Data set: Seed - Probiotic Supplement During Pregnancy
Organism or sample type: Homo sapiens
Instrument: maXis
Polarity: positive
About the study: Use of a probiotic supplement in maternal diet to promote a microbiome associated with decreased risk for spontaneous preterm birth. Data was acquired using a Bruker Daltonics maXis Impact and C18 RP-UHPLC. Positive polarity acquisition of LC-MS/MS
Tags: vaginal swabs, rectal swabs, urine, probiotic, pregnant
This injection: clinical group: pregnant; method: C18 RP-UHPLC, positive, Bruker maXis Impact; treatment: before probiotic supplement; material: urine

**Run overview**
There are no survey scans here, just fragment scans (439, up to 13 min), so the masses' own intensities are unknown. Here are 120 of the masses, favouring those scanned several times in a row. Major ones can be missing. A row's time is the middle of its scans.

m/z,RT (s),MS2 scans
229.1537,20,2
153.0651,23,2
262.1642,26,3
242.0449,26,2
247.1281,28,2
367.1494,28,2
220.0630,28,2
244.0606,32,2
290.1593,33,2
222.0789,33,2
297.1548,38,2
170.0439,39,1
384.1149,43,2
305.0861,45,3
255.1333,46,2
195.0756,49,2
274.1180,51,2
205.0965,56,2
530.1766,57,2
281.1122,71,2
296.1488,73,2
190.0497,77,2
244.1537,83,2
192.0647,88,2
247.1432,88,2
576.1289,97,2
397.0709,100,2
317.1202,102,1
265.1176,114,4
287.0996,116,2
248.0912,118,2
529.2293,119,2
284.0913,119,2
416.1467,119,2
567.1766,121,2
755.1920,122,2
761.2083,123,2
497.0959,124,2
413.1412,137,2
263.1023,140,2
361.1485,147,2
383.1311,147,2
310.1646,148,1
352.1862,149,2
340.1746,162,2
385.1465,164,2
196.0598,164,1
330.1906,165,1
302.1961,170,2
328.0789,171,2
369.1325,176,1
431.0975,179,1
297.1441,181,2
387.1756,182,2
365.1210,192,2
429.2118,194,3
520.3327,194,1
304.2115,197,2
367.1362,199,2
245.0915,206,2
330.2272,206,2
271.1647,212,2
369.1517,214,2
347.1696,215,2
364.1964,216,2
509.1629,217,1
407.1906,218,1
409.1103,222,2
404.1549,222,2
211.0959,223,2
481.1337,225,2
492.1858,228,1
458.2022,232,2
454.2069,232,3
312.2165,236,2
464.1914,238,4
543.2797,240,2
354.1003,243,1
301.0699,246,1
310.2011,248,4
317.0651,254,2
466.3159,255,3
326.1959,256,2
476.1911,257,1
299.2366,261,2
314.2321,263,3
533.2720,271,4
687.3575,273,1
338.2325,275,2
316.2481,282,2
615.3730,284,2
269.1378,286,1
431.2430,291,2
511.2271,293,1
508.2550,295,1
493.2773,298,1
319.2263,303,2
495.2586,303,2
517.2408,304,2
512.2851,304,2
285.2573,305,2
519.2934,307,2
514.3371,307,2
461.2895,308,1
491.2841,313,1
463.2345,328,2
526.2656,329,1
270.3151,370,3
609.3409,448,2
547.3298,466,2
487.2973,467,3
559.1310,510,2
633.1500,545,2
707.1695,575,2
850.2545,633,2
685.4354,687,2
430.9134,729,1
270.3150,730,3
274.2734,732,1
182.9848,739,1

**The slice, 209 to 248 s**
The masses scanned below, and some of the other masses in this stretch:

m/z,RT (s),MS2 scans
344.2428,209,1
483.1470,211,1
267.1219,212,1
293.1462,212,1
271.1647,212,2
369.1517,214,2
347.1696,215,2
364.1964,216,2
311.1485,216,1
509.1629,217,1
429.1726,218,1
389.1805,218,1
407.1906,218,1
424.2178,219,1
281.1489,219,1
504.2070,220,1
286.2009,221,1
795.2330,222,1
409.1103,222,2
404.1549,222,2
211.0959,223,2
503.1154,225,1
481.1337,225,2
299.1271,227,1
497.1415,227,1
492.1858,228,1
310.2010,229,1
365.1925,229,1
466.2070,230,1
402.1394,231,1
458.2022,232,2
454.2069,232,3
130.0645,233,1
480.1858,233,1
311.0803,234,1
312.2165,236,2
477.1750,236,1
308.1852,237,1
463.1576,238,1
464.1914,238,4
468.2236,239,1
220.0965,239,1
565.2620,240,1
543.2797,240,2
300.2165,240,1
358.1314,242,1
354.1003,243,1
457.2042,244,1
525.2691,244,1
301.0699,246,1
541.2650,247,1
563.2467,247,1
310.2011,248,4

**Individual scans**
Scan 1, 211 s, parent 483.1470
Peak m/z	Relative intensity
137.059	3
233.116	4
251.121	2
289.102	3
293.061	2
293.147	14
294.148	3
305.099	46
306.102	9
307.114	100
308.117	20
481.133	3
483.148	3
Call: Precursor loses C6H8O6 to 307.114. Ion formula probably C20H28NaO12+. Confidence 0.70.

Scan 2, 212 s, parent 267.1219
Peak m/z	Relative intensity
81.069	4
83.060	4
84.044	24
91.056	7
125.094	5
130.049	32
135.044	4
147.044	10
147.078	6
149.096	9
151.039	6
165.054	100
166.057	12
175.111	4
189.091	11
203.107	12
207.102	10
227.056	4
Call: The ion is C14H19O5+. This ion alone may not settle the call. Confidence 0.94.

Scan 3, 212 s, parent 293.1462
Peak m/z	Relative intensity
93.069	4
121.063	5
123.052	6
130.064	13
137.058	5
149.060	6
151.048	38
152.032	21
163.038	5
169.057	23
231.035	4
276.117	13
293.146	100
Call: Tentatively the lipid FA 8:1 amide of glutamine (C13H22N2O4, [M+Na]+). Confidence 0.55.

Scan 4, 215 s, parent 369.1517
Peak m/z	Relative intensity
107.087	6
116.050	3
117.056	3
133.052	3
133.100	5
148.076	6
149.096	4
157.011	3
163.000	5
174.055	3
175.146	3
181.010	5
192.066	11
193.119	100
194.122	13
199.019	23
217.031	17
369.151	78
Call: Precursor loses C6H8O6 to 193.119. Ion formula probably C16H26NaO8+. A better scan would help confirm this. Confidence 0.87.

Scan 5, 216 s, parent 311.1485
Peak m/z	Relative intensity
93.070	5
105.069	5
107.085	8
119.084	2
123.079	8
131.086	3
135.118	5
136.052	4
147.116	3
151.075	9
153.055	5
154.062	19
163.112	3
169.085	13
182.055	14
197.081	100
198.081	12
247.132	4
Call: Ion C16H23O6+, likely [M+H]+ of C16H22O6; structure open. Confidence 0.73.
Chance of each structure for C16H22O6 [M+H]+: COC1=C(OC)C(=O)C(CCC(C)CCC(=O)O)=C(C)C1=O: 22%; COc1c(O)c(C)c2c(c1OC)OC(C)(CCC(=O)O)CC2: 14%; something else: 64%

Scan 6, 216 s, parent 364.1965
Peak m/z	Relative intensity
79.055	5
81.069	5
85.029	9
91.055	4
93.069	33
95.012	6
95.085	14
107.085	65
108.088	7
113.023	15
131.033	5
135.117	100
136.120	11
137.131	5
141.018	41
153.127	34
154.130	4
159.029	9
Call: Ion C16H30NO8+, likely [M+NH4]+ of C16H26O8; structure open. Confidence 0.97. Likely class: Organooxygen compounds.

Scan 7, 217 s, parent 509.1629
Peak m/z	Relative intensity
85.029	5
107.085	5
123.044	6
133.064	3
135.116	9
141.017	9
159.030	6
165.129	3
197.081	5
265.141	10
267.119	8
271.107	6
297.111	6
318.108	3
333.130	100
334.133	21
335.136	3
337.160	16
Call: Precursor loses C6H8O6 to 333.130. Ion formula probably C22H30NaO12+. Confidence 0.55.

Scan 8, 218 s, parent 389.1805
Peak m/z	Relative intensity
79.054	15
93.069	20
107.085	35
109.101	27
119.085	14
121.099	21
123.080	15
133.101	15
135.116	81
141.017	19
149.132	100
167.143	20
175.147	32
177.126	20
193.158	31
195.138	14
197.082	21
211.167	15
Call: Ion formula probably C18H29O9+. Confidence 0.90.

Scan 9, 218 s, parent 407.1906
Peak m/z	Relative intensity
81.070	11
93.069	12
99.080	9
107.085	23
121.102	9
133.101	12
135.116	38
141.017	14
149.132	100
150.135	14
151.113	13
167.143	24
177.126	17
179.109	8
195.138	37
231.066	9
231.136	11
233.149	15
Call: Ion C18H31O10+, likely [M+H]+ of C18H30O10; structure open. Confidence 0.89.

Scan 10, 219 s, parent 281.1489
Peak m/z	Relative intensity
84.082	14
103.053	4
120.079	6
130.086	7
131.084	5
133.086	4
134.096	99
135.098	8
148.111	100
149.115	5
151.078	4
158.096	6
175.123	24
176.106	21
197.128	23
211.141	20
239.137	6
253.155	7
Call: Ion C14H21N2O4+, likely [M+H]+ of C14H20N2O4; structure open. Confidence 0.83.
Chance of each structure for C14H20N2O4 [M+H]+: CC(=O)NC(CCCCn1c(C)ccc1C=O)C(=O)O (in silico): 17%; something else: 83%

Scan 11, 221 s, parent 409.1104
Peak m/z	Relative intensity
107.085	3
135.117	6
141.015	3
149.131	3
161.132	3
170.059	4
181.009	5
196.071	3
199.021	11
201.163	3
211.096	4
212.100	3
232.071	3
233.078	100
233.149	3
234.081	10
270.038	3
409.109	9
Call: Precursor loses C6H8O6 to 233.078. Ion C17H22NaO10+, likely [M+Na]+ of C17H22O10; structure open. Confidence 0.74.

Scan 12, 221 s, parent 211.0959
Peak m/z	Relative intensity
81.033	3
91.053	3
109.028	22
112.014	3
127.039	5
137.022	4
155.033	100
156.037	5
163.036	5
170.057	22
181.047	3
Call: Ion C11H15O4+, likely [M+H]+ of C11H14O4; structure open. Confidence 0.93.

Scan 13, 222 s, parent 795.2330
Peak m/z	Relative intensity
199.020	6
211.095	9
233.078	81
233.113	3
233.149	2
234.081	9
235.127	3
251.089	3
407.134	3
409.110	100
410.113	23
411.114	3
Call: Elutes with scan 11, and the two masses fit one molecule, C17H22O10, as [M+Na]+ there and [2M+Na]+ here. The ion is then C34H44NaO20+.

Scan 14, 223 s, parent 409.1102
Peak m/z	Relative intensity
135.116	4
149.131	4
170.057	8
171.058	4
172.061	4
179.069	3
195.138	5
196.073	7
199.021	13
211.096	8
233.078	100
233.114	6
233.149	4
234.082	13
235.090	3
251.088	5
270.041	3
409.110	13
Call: Ion C17H22NaO10+, likely [M+Na]+ of C17H22O10; structure open. This ion alone may not settle the call. Confidence 0.92.

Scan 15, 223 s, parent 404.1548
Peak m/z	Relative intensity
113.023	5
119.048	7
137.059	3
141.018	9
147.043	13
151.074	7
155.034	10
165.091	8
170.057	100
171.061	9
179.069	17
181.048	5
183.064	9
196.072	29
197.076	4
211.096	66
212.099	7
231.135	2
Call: Elutes with scan 11, and the two masses fit one molecule, C17H22O10, as [M+Na]+ there and [M+NH4]+ here. That would make the ion C17H26NO10+.

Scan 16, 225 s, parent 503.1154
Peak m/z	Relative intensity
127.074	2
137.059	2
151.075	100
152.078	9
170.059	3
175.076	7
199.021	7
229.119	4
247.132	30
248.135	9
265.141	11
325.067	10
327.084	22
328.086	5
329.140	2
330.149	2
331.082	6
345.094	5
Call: Precursor loses C6H8O6 to 327.084. Ion formula probably C22H24NaO12+. Confidence 0.53.

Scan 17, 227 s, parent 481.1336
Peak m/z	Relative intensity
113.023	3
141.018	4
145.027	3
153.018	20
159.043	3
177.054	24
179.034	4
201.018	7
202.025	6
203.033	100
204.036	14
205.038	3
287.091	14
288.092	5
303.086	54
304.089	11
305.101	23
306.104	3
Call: Ion C22H25O12+, likely [M+H]+ of C22H24O12; structure open. Confidence 0.94.

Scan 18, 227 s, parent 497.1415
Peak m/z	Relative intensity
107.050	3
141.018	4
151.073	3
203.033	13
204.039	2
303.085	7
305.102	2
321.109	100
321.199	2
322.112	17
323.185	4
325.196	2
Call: Precursor loses C6H8O6 to 321.109. Ion formula probably C24H26NaO10+. A better scan would help confirm this. Confidence 0.88.

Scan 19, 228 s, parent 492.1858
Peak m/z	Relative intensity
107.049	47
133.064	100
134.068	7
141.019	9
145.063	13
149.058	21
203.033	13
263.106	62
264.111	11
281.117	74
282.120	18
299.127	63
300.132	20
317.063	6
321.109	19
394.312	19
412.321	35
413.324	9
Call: [M+NH4]+ of C24H26O10; a weak lead is Enterolactone 3''-glucuronide, O=C1OCC(Cc2cccc(OC3OC(C(=O)O)C(O)C(O)C3O)c2)C1Cc1cccc(O)c1 or something close to it. Confidence 0.51.
Chance of each structure for C24H26O10 [M+NH4]+: Enterolactone 3''-glucuronide, O=C1OCC(Cc2cccc(OC3OC(C(=O)O)C(O)C(O)C3O)c2)C1Cc1cccc(O)c1: 26%; Enterolactone 3'-glucuronide, O=C1OCC(Cc2cccc(O)c2)C1Cc1cccc(OC2OC(C(=O)O)C(O)C(O)C2O)c1: 24%; something else: 50%

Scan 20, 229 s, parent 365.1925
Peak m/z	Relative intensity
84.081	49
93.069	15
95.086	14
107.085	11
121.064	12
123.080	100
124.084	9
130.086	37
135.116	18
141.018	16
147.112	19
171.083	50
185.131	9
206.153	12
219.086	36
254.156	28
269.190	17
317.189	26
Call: Precursor loses CH4S to 317.189. Ion formula probably C16H33N2O3S2+. Confidence 0.58.
Chance of each structure for C16H32N2O3S2 [M+H]+: CSCCC(CCCCC(=O)NCCCCC(N)C(=O)O)SC (in silico): 12%; something else: 88%

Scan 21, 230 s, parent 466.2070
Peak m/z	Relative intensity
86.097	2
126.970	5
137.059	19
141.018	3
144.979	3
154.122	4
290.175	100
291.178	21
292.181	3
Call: Ion C23H32NO9+, likely [M+H]+ of C23H31NO9; structure open. Confidence 0.95. Likely class: Organooxygen compounds.
Chance of each structure for C23H31NO9 [M+H]+: COc1cc(CCC=CC(=O)N2CCCCC2)ccc1OC1OC(C(=O)O)C(O)C(O)C1O (in silico): 19%; something else: 81%

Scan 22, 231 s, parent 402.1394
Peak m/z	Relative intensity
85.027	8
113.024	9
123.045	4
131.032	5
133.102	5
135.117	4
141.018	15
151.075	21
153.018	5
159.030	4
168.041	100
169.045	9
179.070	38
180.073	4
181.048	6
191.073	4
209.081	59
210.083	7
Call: Small ions: 141.018 C6H5O4+, 113.024 C5H5O3+, 85.027 C4H5O2+. No confident formula. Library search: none.

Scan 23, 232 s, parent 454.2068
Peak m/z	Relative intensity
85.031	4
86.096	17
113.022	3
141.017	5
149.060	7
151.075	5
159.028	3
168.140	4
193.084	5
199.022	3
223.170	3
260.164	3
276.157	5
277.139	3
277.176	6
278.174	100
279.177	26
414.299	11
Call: Precursor loses C6H8O6 to 278.174. Ion C22H32NO9+, likely [M+H]+ of C22H31NO9; structure open. Confidence 0.88. Likely class: Organooxygen compounds. A better scan would help confirm this.
Chance of each structure for C22H31NO9 [M+H]+: O=C(O)C1OC(Oc2cc(CCCCC(=O)N3CCCCC3)ccc2O)C(O)C(O)C1O (in silico): 7%; O=C(O)C1OC(Oc2ccc(CCCCC(=O)N3CCCCC3)cc2O)C(O)C(O)C1O (in silico): 6%; something else: 87%

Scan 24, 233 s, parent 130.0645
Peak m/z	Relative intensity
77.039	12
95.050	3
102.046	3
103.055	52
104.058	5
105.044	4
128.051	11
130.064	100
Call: Ion formula probably C9H8N+. A better scan would help confirm this. Confidence 0.86.

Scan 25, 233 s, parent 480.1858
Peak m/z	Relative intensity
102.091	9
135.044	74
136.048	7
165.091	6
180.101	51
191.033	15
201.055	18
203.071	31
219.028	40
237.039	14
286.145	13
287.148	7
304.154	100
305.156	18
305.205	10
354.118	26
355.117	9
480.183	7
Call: Precursor loses C6H8O6 to 304.154. Small ions: 165.091 C10H13O2+, 102.091 C5H12NO+. No confident formula. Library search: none.

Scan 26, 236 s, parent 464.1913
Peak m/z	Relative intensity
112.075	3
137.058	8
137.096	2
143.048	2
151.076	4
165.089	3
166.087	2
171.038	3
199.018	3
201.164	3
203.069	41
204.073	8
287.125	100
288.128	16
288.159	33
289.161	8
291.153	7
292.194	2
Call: Precursor loses C6H8O6 to 288.159. The ion is C23H30NO9+. A better scan would help confirm this. Some main peaks are unassigned, so the spectrum may be mixed.

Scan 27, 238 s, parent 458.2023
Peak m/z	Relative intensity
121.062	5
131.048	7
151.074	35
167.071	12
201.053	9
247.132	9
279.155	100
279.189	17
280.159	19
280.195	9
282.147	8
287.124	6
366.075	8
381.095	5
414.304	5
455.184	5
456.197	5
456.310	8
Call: Ion formula probably C21H32NO10+. A better scan would help confirm this. Some main peaks are unassigned, so the spectrum may be mixed.

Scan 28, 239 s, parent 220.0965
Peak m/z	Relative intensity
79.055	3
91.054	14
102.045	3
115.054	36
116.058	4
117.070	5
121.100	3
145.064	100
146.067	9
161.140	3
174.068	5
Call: The ion is C12H14NO3+. Confidence 1.00.

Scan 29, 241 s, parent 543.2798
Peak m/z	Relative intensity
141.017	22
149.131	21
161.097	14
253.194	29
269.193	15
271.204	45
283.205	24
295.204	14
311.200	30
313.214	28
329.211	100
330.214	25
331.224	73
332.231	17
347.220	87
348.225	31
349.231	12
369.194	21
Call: Ion C27H43O11+, likely [M+H]+ of C27H42O11; structure open. Confidence 0.73.
Chance of each structure for C27H42O11 [M+H]+: Cortolone-3-glucuronide, CC12CC(OC3OC(C(=O)O)C(O)C(O)C3O)CCC1CCC1C2C(=O)CC2(C)C1CCC2(O)C(O)CO: 27%; CC12CCC(O)CC1CCC1C2C(O)CC2(C)C1CCC2(O)C(=O)COC1OC(C(=O)O)C(O)C(O)C1O: 10%; CC12CCC(OC3OC(C(=O)O)C(O)C(O)C3O)CC1CCC1C2C(=O)CC2(C)C1CCC2(O)C(O)CO: 9%; CC12CCC(O)CC1CCC1C2C(=O)CC2(C)C1CCC2(OC(=O)C(O)C(O)C(O)C(O)CO)C(=O)CO: 5%; something else: 49%

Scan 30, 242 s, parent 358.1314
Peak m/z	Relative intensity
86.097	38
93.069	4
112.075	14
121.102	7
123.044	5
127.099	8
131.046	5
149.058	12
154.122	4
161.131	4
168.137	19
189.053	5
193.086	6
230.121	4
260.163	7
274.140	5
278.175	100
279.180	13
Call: Ion C16H24NO6S+, likely [M+H]+ of C16H23NO6S; structure open. Confidence 0.96.
Chance of each structure for C16H23NO6S [M+H]+: Desmethyltetrahydropiperine sulfate, O=C(CCCCc1ccc(O)c(OS(=O)(=O)O)c1)N1CCCCC1: 42%; O=C(CCCCc1ccc(OS(=O)(=O)O)c(O)c1)N1CCCCC1 (in silico): 7%; something else: 51%

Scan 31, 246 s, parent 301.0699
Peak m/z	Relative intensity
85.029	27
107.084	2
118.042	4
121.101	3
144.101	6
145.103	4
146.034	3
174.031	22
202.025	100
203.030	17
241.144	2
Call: The ion is C16H13O6+. Confidence 0.99.

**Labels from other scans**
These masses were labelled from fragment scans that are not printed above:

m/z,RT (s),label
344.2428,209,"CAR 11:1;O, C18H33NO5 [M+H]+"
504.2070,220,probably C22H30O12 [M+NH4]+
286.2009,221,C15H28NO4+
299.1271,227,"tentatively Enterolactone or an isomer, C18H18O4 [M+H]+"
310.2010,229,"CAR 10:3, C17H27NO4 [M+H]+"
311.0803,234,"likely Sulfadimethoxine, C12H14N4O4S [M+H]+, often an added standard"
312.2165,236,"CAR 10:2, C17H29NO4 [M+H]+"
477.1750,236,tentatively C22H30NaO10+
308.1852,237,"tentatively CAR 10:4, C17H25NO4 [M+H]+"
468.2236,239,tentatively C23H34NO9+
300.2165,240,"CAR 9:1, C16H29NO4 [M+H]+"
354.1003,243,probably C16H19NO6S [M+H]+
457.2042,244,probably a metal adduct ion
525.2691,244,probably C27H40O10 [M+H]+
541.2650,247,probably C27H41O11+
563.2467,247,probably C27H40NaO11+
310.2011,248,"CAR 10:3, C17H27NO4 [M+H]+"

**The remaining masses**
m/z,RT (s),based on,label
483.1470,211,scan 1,tentatively C20H28NaO12+
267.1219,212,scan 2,probably C14H19O5+
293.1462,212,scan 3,"tentatively FA 8:1 amide of glutamine, C13H22N2O4 [M+Na]+"
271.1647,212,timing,probably [M+H]+ of the molecule that gives 293.1462 (tentatively FA 8:1 amide of glutamine)
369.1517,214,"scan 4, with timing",probably [M+Na]+ of the molecule that gives 364.1964 (C16H26O8)
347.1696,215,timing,probably [M+H]+ of the molecule that gives 364.1964 (C16H26O8)
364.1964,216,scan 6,probably C16H26O8 [M+NH4]+
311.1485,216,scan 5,probably C16H22O6 [M+H]+
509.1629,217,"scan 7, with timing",probably [M+Na]+ of the molecule that gives 504.2070 (C22H30O12)
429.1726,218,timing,probably [M+Na]+ of the molecule that gives 407.1906 (C18H30O10)
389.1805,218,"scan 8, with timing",probably [M+H-H2O]+ of the molecule that gives 407.1906 (C18H30O10)
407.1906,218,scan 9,probably C18H30O10 [M+H]+
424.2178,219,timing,probably [M+NH4]+ of the molecule that gives 407.1906 (C18H30O10)
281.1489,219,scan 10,probably C14H20N2O4 [M+H]+
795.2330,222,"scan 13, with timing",probably [2M+Na]+ of the molecule that gives 409.1103 (C17H22O10)
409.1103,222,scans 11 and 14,probably C17H22O10 [M+Na]+
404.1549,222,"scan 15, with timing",probably [M+NH4]+ of the molecule that gives 409.1103 (C17H22O10)
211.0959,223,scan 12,probably C11H14O4 [M+H]+
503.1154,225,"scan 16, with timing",probably [M+Na]+ of the molecule that gives 481.1337 (C22H24O12)
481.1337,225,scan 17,probably C22H24O12 [M+H]+
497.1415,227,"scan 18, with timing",probably [M+Na]+ of the molecule that gives 492.1858 (tentatively Enterolactone 3''-glucuronide or an isomer)
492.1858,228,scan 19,"tentatively Enterolactone 3''-glucuronide or an isomer, C24H26O10 [M+NH4]+"
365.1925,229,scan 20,tentatively C16H33N2O3S2+
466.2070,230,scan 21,probably C23H31NO9 [M+H]+
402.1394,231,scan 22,unassigned
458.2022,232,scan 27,tentatively C21H32NO10+ (the spectrum may be mixed)
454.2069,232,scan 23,probably C22H31NO9 [M+H]+
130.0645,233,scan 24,tentatively C9H8N+
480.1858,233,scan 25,unassigned
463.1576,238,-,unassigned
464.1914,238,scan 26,probably C23H30NO9+ (the spectrum may be mixed)
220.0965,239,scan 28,C12H14NO3+
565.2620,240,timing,probably [M+Na]+ of the molecule that gives 543.2797 (C27H42O11)
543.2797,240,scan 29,probably C27H42O11 [M+H]+
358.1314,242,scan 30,probably C16H23NO6S [M+H]+
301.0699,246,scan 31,C16H13O6+

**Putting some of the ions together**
- At 212 s, 2 masses probably come from one molecule, tentatively FA 8:1 amide of glutamine (C13H22N2O4): 293.1462 [M+Na]+ and 271.1647 [M+H]+.
- At 216 s, 3 masses probably come from one molecule, C16H26O8: 364.1964 [M+NH4]+, 347.1696 [M+H]+ and 369.1517 [M+Na]+.
- At 218 s, 4 masses probably come from one molecule, C18H30O10: 407.1906 [M+H]+, 429.1726 [M+Na]+, 424.2178 [M+NH4]+ and 389.1805 [M+H-H2O]+.
- At 220 s, 2 masses probably come from one molecule, C22H30O12: 504.2070 [M+NH4]+ and 509.1629 [M+Na]+.
- At 222 s, 3 masses probably come from one molecule, C17H22O10: 409.1103 [M+Na]+, 404.1549 [M+NH4]+ and 795.2330 [2M+Na]+.
- At 225 s, 2 masses probably come from one molecule, C22H24O12: 481.1337 [M+H]+ and 503.1154 [M+Na]+.
- At 228 s, 2 masses probably come from one molecule, tentatively Enterolactone 3''-glucuronide or an isomer (C24H26O10): 492.1858 [M+NH4]+ and 497.1415 [M+Na]+.
- At 240 s, 2 masses probably come from one molecule, C27H42O11: 543.2797 [M+H]+ and 565.2620 [M+Na]+.